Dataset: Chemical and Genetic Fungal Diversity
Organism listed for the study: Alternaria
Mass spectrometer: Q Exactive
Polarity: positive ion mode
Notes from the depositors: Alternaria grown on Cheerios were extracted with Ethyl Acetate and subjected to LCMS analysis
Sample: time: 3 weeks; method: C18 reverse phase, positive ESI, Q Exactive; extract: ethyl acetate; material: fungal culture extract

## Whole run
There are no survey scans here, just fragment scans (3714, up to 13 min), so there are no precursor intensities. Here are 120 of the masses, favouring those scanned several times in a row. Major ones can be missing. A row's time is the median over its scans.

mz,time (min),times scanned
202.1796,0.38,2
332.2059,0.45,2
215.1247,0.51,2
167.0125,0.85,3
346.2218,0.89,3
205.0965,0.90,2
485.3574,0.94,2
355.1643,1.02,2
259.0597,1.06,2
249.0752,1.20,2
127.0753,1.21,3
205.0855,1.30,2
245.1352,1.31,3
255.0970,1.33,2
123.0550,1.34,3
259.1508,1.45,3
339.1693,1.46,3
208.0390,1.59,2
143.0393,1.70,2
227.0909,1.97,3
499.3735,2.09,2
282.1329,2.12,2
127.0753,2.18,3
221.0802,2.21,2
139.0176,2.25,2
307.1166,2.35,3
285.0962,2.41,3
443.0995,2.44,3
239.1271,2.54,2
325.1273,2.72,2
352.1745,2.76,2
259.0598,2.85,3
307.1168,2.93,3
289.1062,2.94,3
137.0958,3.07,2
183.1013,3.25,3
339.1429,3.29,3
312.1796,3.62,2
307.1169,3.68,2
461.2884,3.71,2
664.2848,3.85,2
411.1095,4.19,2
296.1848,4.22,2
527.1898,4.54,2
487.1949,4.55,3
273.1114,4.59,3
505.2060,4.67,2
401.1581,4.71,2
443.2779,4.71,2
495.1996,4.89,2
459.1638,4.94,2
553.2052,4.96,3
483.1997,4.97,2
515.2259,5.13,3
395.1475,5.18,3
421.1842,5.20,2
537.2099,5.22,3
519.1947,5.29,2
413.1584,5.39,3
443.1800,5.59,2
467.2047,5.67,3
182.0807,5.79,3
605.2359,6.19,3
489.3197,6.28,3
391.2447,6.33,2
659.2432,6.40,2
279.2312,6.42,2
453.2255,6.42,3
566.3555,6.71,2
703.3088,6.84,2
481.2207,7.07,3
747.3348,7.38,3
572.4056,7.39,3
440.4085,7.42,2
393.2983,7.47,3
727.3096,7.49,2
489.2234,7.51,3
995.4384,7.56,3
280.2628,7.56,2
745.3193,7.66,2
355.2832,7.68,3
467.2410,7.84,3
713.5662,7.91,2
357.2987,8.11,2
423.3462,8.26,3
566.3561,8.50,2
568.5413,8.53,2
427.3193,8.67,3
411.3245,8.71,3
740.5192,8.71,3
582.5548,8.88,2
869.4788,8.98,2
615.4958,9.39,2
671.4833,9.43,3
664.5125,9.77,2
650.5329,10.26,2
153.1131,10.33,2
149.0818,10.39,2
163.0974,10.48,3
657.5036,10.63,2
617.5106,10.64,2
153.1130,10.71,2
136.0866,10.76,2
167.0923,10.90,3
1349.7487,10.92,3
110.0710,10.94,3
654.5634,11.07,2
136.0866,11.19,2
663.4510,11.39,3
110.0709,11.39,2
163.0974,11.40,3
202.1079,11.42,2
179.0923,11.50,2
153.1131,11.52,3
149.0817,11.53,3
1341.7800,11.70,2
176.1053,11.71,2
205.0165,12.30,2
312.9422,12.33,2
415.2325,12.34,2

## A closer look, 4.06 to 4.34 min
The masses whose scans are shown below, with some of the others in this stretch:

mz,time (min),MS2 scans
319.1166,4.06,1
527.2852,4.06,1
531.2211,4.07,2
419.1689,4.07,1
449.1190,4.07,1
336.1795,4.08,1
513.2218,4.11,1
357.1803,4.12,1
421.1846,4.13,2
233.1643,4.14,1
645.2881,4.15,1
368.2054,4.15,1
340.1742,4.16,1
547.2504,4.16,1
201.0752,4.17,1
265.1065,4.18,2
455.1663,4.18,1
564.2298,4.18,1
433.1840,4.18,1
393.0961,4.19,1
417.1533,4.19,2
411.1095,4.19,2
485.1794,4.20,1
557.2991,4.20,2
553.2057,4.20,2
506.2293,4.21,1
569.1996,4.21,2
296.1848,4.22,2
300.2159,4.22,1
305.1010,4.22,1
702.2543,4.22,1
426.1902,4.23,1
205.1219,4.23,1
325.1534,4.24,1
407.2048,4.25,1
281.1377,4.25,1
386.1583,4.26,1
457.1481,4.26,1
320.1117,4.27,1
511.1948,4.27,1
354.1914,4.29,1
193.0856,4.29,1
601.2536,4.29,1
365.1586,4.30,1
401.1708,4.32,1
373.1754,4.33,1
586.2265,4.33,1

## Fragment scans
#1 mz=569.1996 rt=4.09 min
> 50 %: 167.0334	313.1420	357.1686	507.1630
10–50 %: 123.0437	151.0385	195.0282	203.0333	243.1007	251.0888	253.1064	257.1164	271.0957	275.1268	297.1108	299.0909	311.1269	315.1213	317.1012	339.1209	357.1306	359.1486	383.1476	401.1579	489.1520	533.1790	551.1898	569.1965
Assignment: Ion formula C30H33O11+; adduct and structure open.
Annotated peaks: 123.0437: C7H7O2+; 151.0385: C8H7O3+; 167.0334: C8H7O4+; 195.0282: C9H7O5+; 203.0333: C11H7O4+; 243.1007: C15H15O3+; 253.1064: C13H17O5+; 257.1164: C16H17O3+; 271.0957: C16H15O4+; 275.1268: C16H19O4+; 297.1108: C18H17O4+; 299.0909: C17H15O5+; 311.1269: C19H19O4+; 313.1420: C19H21O4+; 315.1213: C18H19O5+; 317.1012: C17H17O6+; 339.1209: C20H19O5+; 357.1686: C21H25O5+; 359.1486: C20H23O6+; 383.1476: C22H23O6+; 401.1579: C22H25O7+; 489.1520: C28H25O8+; 507.1630: C28H27O9+ (loss of C2H6O2); 533.1790: C30H29O9+ (loss of 2 H2O); 551.1898: C30H31O10+ (loss of H2O); 569.1965: C30H33O11+ precursor

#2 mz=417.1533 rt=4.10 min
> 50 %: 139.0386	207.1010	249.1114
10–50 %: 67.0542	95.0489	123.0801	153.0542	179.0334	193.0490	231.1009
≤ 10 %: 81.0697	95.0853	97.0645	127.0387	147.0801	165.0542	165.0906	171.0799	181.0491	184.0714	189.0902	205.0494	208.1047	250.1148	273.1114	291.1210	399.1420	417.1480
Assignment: Ion formula C22H25O8+; adduct and structure open.
Annotated peaks: 67.0542: C5H7+; 81.0697: C6H9+; 95.0489: C6H7O+; 95.0853: C7H11+; 97.0645: C6H9O+; 123.0801: C8H11O+; 127.0387: C6H7O3+; 139.0386: C7H7O3+; 147.0801: C10H11O+; 153.0542: C8H9O3+; 165.0542: C9H9O3+; 165.0906: C10H13O2+; 171.0799: C12H11O+; 179.0334: C9H7O4+; 193.0490: C10H9O4+; 207.1010: C12H15O3+; 231.1009: C14H15O3+; 249.1114: C14H17O4+; 273.1114: C16H17O4+; 399.1420: C22H23O7+ (loss of H2O)

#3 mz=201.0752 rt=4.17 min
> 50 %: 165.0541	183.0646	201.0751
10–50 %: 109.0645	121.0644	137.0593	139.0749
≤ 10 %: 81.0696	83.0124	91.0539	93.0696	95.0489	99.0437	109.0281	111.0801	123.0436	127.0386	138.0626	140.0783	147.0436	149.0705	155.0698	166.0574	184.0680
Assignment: Ion formula C9H13O5+; adduct and structure open.
Annotated peaks: 83.0124: C4H3O2+; 99.0437: C5H7O2+; 109.0645: C7H9O+ (loss of C2H4O4); 111.0801: C7H11O+ (loss of C2H2O4); 121.0644: C8H9O+ (loss of CH4O4); 123.0436: C7H7O2+ (loss of C2H6O3); 127.0386: C6H7O3+ (loss of C3H6O2); 137.0593: C8H9O2+ (loss of CH2O2 + H2O); 139.0749: C8H11O2+ (loss of CH2O3); 165.0541: C9H9O3+ (loss of 2 H2O); 183.0646: C9H11O4+ (loss of H2O); 201.0751: C9H13O5+ precursor

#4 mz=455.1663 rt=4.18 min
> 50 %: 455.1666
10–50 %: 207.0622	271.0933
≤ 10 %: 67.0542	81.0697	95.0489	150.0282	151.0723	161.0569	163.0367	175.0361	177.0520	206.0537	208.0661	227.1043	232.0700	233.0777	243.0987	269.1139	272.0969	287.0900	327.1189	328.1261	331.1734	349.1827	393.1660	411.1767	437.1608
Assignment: Ion C23H28NaO8+, likely [M+Na]+ of C23H28O8; structure open.
Annotated peaks: 67.0542: C5H7+; 95.0489: C6H7O+; 161.0569: C8H10NaO2+; 175.0361: C8H8NaO3+; 177.0520: C8H10NaO3+; 207.0622: C9H12NaO4+; 227.1043: C13H16NaO2+; 233.0777: C11H14NaO4+; 243.0987: C13H16NaO3+; 269.1139: C15H18NaO3+; 271.0933: C14H16NaO4+; 327.1189: C17H20NaO5+; 411.1767: C22H28NaO6+ (loss of CO2); 455.1666: C23H28NaO8+ precursor

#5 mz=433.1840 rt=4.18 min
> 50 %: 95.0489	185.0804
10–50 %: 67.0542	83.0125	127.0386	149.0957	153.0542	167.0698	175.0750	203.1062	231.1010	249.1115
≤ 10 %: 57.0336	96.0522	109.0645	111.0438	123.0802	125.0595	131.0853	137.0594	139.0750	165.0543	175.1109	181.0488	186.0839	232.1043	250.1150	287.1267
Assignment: Elutes with scan 4, and the two masses fit one molecule, C23H28O8, as [M+Na]+ there and [M+H]+ here. The ion is then C23H29O8+.
Annotated peaks: 57.0336: C3H5O+; 67.0542: C5H7+; 83.0125: C4H3O2+; 95.0489: C6H7O+; 111.0438: C6H7O2+; 123.0802: C8H11O+; 125.0595: C7H9O2+; 127.0386: C6H7O3+; 131.0853: C10H11+; 137.0594: C8H9O2+; 139.0750: C8H11O2+; 149.0957: C10H13O+; 153.0542: C8H9O3+; 167.0698: C9H11O3+; 175.0750: C11H11O2+; 175.1109: C12H15O+; 181.0488: C9H9O4+; 185.0804: C9H13O4+; 203.1062: C13H15O2+; 231.1010: C14H15O3+; 249.1115: C14H17O4+; 287.1267: C17H19O4+

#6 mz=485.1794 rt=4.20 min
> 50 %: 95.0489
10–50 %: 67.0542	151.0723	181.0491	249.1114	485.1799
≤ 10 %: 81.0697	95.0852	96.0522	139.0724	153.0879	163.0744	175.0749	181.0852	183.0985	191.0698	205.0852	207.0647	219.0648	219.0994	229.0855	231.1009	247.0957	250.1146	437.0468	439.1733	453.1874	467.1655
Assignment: Ion formula C26H29O9+; adduct and structure open.
Annotated peaks: 67.0542: C5H7+; 95.0489: C6H7O+; 181.0491: C9H9O4+; 181.0852: C10H13O3+; 207.0647: C11H11O4+; 231.1009: C14H15O3+; 247.0957: C14H15O4+; 249.1114: C14H17O4+; 439.1733: C25H27O7+ (loss of CH2O2); 485.1799: C26H29O9+ precursor

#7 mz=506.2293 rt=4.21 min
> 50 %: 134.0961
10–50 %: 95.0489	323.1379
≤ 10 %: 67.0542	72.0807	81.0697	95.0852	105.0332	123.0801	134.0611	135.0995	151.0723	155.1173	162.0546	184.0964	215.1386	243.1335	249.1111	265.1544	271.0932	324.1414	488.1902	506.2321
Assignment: Fragments with one fitting formula: 134.0961 C9H12N+, 95.0489 C6H7O+.

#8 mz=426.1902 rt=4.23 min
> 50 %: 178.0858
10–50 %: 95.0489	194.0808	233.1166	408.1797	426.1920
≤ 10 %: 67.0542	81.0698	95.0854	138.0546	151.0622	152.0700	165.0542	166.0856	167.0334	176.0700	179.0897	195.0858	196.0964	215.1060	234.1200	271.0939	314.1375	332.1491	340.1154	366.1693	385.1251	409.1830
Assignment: Ion formula C24H28NO6+; adduct and structure open.
Annotated peaks: 67.0542: C5H7+; 95.0489: C6H7O+; 178.0858: C10H12NO2+; 194.0808: C10H12NO3+; 233.1166: C14H17O3+; 408.1797: C24H26NO5+ (loss of H2O); 426.1920: C24H28NO6+ precursor

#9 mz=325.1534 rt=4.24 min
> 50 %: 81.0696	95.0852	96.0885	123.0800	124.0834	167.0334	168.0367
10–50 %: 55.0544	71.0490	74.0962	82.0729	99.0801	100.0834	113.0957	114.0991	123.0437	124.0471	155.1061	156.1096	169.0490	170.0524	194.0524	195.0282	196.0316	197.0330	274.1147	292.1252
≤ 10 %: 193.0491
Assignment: Fragments with one fitting formula: 155.1061 C9H15O2+, 123.0800 C8H11O+, 123.0437 C7H7O2+, 113.0957 C7H13O+, 99.0801 C6H11O+, 95.0852 C7H11+, 81.0696 C6H9+, 74.0962 C4H12N+, 71.0490 C4H7O+, 55.0544 C4H7+. Candidate ion formulas, none certain: C19H21N2O3+ 0.14.

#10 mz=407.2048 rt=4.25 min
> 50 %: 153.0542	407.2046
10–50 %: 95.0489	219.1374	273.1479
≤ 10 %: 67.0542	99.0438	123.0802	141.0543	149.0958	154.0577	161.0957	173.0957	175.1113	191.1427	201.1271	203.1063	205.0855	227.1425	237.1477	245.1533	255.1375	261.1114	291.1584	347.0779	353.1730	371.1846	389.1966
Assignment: Ion C22H31O7+, likely [M+H]+ of C22H30O7; structure open.
Annotated peaks: 67.0542: C5H7+; 95.0489: C6H7O+; 123.0802: C8H11O+; 141.0543: C7H9O3+; 149.0958: C10H13O+; 153.0542: C8H9O3+; 161.0957: C11H13O+; 201.1271: C14H17O+; 203.1063: C13H15O2+; 205.0855: C12H13O3+; 219.1374: C14H19O2+; 255.1375: C17H19O2+; 273.1479: C17H21O3+; 291.1584: C17H23O4+; 353.1730: C22H25O4+ (loss of 3 H2O); 371.1846: C22H27O5+ (loss of 2 H2O); 407.2046: C22H31O7+ precursor

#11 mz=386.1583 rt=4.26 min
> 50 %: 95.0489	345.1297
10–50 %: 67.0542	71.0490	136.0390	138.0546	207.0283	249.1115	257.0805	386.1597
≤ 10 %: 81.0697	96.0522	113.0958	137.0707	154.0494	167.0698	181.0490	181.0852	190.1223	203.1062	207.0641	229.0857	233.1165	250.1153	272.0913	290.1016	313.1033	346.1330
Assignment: Ion formula C21H24NO6+; adduct and structure open.
Annotated peaks: 67.0542: C5H7+; 71.0490: C4H7O+; 81.0697: C6H9+; 95.0489: C6H7O+; 113.0958: C7H13O+; 136.0390: C7H6NO2+; 138.0546: C7H8NO2+; 154.0494: C7H8NO3+; 167.0698: C9H11O3+; 181.0490: C9H9O4+; 190.1223: C12H16NO+; 207.0283: C10H7O5+; 229.0857: C14H13O3+; 233.1165: C14H17O3+; 249.1115: C14H17O4+; 257.0805: C15H13O4+; 272.0913: C15H14NO4+; 290.1016: C15H16NO5+ (loss of C6H8O); 386.1597: C21H24NO6+ precursor

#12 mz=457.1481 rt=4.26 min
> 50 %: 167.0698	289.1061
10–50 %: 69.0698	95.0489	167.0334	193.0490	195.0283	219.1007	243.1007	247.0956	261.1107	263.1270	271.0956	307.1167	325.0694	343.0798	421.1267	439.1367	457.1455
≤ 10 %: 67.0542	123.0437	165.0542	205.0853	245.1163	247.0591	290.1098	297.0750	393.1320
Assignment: Ion formula C24H25O9+; adduct and structure open.
Annotated peaks: 67.0542: C5H7+; 69.0698: C5H9+; 95.0489: C6H7O+; 123.0437: C7H7O2+; 165.0542: C9H9O3+; 167.0334: C8H7O4+; 167.0698: C9H11O3+; 193.0490: C10H9O4+; 195.0283: C9H7O5+; 205.0853: C12H13O3+; 219.1007: C13H15O3+; 243.1007: C15H15O3+; 245.1163: C15H17O3+; 247.0591: C13H11O5+; 247.0956: C14H15O4+; 261.1107: C15H17O4+; 263.1270: C15H19O4+; 271.0956: C16H15O4+; 289.1061: C16H17O5+; 297.0750: C17H13O5+; 307.1167: C16H19O6+; 325.0694: C18H13O6+; 343.0798: C18H15O7+; 393.1320: C23H21O6+ (loss of CH2O2 + H2O); 421.1267: C24H21O7+ (loss of 2 H2O); 439.1367: C24H23O8+ (loss of H2O); 457.1455: C24H25O9+ precursor

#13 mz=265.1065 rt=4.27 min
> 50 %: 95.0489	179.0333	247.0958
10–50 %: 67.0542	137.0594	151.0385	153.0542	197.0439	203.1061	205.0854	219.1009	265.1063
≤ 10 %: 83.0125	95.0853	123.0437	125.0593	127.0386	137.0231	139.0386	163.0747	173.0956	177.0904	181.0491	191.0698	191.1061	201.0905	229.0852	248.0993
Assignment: Ion formula C14H17O5+; adduct and structure open.
Annotated peaks: 67.0542: C5H7+; 83.0125: C4H3O2+; 95.0489: C6H7O+; 95.0853: C7H11+; 123.0437: C7H7O2+; 127.0386: C6H7O3+; 137.0231: C7H5O3+; 137.0594: C8H9O2+; 139.0386: C7H7O3+; 151.0385: C8H7O3+; 153.0542: C8H9O3+; 173.0956: C12H13O+ (loss of C2H4O4); 177.0904: C11H13O2+ (loss of C3H4O3); 179.0333: C9H7O4+ (loss of C5H10O); 181.0491: C9H9O4+ (loss of C5H8O); 191.0698: C11H11O3+ (loss of C3H6O2); 191.1061: C12H15O2+ (loss of C2H2O3); 197.0439: C9H9O5+ (loss of C5H8); 201.0905: C13H13O2+ (loss of CH2O2 + H2O); 203.1061: C13H15O2+ (loss of CH2O3); 205.0854: C12H13O3+ (loss of C2H4O2); 219.1009: C13H15O3+ (loss of CH2O2); 247.0958: C14H15O4+ (loss of H2O); 265.1063: C14H17O5+ precursor

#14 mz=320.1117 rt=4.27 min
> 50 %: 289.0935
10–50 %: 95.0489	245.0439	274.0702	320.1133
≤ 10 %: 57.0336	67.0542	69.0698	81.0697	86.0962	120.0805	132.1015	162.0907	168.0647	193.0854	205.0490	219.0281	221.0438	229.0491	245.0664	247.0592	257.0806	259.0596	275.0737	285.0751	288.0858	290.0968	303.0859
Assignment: Best ion formula, uncertain: C16H18NO6+.
Annotated peaks: 95.0489: C6H7O+; 245.0439: C13H9O5+ (loss of C3H9NO); 247.0592: C13H11O5+ (loss of C3H7NO); 274.0702: C14H12NO5+ (loss of C2H6O); 285.0751: C16H13O5+ (loss of H2O + NH3); 288.0858: C15H14NO5+ (loss of CH4O); 289.0935: C15H15NO5+•; 303.0859: C16H15O6+ (loss of NH3); 320.1133: C16H18NO6+ precursor

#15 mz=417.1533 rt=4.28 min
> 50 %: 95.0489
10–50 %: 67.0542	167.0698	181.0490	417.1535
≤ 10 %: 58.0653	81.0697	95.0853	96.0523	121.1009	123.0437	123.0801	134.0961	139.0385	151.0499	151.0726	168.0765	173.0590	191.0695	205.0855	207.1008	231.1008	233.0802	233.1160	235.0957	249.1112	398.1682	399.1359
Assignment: Best ion formula, uncertain: C22H25O8+.
Annotated peaks: 67.0542: C5H7+; 95.0489: C6H7O+; 95.0853: C7H11+; 167.0698: C9H11O3+; 181.0490: C9H9O4+; 191.0695: C11H11O3+; 231.1008: C14H15O3+; 249.1112: C14H17O4+; 417.1535: C22H25O8+ precursor

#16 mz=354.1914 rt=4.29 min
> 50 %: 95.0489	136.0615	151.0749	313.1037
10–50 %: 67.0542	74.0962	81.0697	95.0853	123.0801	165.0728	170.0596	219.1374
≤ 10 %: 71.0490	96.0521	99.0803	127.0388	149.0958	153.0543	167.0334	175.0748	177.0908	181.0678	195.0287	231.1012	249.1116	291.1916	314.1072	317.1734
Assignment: Ion C18H28NO6+, likely [M+NH4]+ of C18H24O6; structure open. This scan alone may not settle the call.
Annotated peaks: 67.0542: C5H7+; 71.0490: C4H7O+; 81.0697: C6H9+; 95.0489: C6H7O+; 95.0853: C7H11+; 99.0803: C6H11O+; 123.0801: C8H11O+; 127.0388: C6H7O3+; 149.0958: C10H13O+; 151.0749: C9H11O2+; 153.0543: C8H9O3+; 167.0334: C8H7O4+; 170.0596: C11H8NO+; 175.0748: C11H11O2+; 177.0908: C11H13O2+; 195.0287: C9H7O5+; 219.1374: C14H19O2+; 249.1116: C14H17O4+
Ranked candidates for C18H24O6 [M+NH4]+: Dihydrotetrodecamycin, CC1OC(=O)C2=C1OC1C(O)C3(O)CCCCC3C(C)(C2=O)C1C 22%; CC1C2OC(=O)C3C(=O)C(C)(O)OC2C2CCCCC2C1(C)C3=O 6%; other 72%

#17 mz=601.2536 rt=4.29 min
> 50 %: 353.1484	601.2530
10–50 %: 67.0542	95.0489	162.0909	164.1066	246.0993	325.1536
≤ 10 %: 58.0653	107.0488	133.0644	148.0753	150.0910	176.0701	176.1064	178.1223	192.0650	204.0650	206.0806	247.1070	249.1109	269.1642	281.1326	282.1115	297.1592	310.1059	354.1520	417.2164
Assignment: Fragments with one fitting formula: 164.1066 C10H14NO+, 150.0910 C9H12NO+, 107.0488 C7H7O+, 95.0489 C6H7O+, 67.0542 C5H7+. Candidate ion formulas, none certain: C34H37N2O8+ 0.30.

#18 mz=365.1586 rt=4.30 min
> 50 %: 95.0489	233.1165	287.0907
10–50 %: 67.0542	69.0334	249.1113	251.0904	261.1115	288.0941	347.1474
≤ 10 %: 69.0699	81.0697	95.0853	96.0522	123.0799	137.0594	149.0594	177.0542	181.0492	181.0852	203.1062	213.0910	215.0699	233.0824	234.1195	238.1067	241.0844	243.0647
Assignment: Ion C19H25O7+, likely [M+H]+ of C19H24O7; structure open.
Annotated peaks: 67.0542: C5H7+; 69.0334: C4H5O+; 69.0699: C5H9+; 81.0697: C6H9+; 95.0489: C6H7O+; 95.0853: C7H11+; 123.0799: C8H11O+; 137.0594: C8H9O2+; 149.0594: C9H9O2+; 177.0542: C10H9O3+; 181.0492: C9H9O4+; 181.0852: C10H13O3+; 203.1062: C13H15O2+; 213.0910: C14H13O2+; 215.0699: C13H11O3+; 233.1165: C14H17O3+; 249.1113: C14H17O4+; 251.0904: C13H15O5+; 261.1115: C15H17O4+; 287.0907: C16H15O5+; 347.1474: C19H23O6+ (loss of H2O)

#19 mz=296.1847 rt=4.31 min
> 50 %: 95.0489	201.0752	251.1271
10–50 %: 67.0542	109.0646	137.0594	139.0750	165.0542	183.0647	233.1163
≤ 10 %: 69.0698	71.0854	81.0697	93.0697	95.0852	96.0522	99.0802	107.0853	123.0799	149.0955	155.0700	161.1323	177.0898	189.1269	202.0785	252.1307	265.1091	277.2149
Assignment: Ion C16H26NO4+, likely [M+NH4]+ of C16H22O4; structure open.
Annotated peaks: 67.0542: C5H7+; 69.0698: C5H9+; 81.0697: C6H9+; 93.0697: C7H9+; 95.0489: C6H7O+; 95.0852: C7H11+; 99.0802: C6H11O+; 107.0853: C8H11+; 109.0646: C7H9O+; 123.0799: C8H11O+; 137.0594: C8H9O2+; 139.0750: C8H11O2+; 149.0955: C10H13O+; 155.0700: C8H11O3+; 165.0542: C9H9O3+; 177.0898: C11H13O2+; 183.0647: C9H11O4+; 189.1269: C13H17O+; 233.1163: C14H17O3+; 251.1271: C14H19O4+ (loss of C2H7N)

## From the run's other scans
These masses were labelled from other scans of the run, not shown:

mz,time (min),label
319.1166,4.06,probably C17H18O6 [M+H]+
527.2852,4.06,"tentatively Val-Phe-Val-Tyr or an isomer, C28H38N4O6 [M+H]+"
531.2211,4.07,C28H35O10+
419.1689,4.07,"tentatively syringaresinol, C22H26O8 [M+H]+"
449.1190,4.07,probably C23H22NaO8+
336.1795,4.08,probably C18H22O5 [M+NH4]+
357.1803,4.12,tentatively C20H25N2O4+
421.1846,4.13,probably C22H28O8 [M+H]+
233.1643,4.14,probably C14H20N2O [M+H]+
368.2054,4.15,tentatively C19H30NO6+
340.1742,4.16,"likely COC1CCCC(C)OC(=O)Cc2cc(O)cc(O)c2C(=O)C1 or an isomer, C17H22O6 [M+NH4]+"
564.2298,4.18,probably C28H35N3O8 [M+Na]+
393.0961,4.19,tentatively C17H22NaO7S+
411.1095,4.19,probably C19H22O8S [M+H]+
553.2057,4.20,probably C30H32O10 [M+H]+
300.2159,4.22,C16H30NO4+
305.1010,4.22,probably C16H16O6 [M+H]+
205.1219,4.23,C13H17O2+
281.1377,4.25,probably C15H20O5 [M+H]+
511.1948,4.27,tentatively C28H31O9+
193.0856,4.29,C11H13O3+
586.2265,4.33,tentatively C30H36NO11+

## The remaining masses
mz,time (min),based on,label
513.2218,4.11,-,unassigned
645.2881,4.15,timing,probably [2M+H]+ of the molecule that gives 340.1742 (likely COC1CCCC(C)OC(=O)Cc2cc(O)cc(O)c2C(=O)C1 or an isomer)
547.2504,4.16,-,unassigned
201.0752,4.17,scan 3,C9H13O5+
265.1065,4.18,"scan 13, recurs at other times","C14H17O5+ (perhaps background, or a peak's tail)"
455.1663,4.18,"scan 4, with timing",probably [M+Na]+ of the molecule that gives 433.1840 (C23H28O8)
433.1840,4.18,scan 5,probably C23H28O8 [M+H]+
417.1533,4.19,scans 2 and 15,C22H25O8+
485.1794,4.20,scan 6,C26H29O9+
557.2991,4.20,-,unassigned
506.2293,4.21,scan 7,unassigned
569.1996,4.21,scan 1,C30H33O11+
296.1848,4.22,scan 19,probably C16H22O4 [M+NH4]+
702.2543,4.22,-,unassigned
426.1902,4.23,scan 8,C24H28NO6+
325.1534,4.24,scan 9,unassigned
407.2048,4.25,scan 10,probably C22H30O7 [M+H]+
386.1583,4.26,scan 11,C21H24NO6+
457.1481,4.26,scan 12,C24H25O9+
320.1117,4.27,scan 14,tentatively C16H18NO6+
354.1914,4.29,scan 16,probably C18H24O6 [M+NH4]+
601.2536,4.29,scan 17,unassigned
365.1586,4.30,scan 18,probably C19H24O7 [M+H]+
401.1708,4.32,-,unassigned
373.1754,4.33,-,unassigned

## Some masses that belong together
- At 4.16 min, 2 masses probably come from one molecule, likely COC1CCCC(C)OC(=O)Cc2cc(O)cc(O)c2C(=O)C1 or an isomer (C17H22O6): 340.1742 [M+NH4]+ and 645.2881 [2M+H]+.
- At 4.18 min, 2 masses probably come from one molecule, C23H28O8: 433.1840 [M+H]+ and 455.1663 [M+Na]+.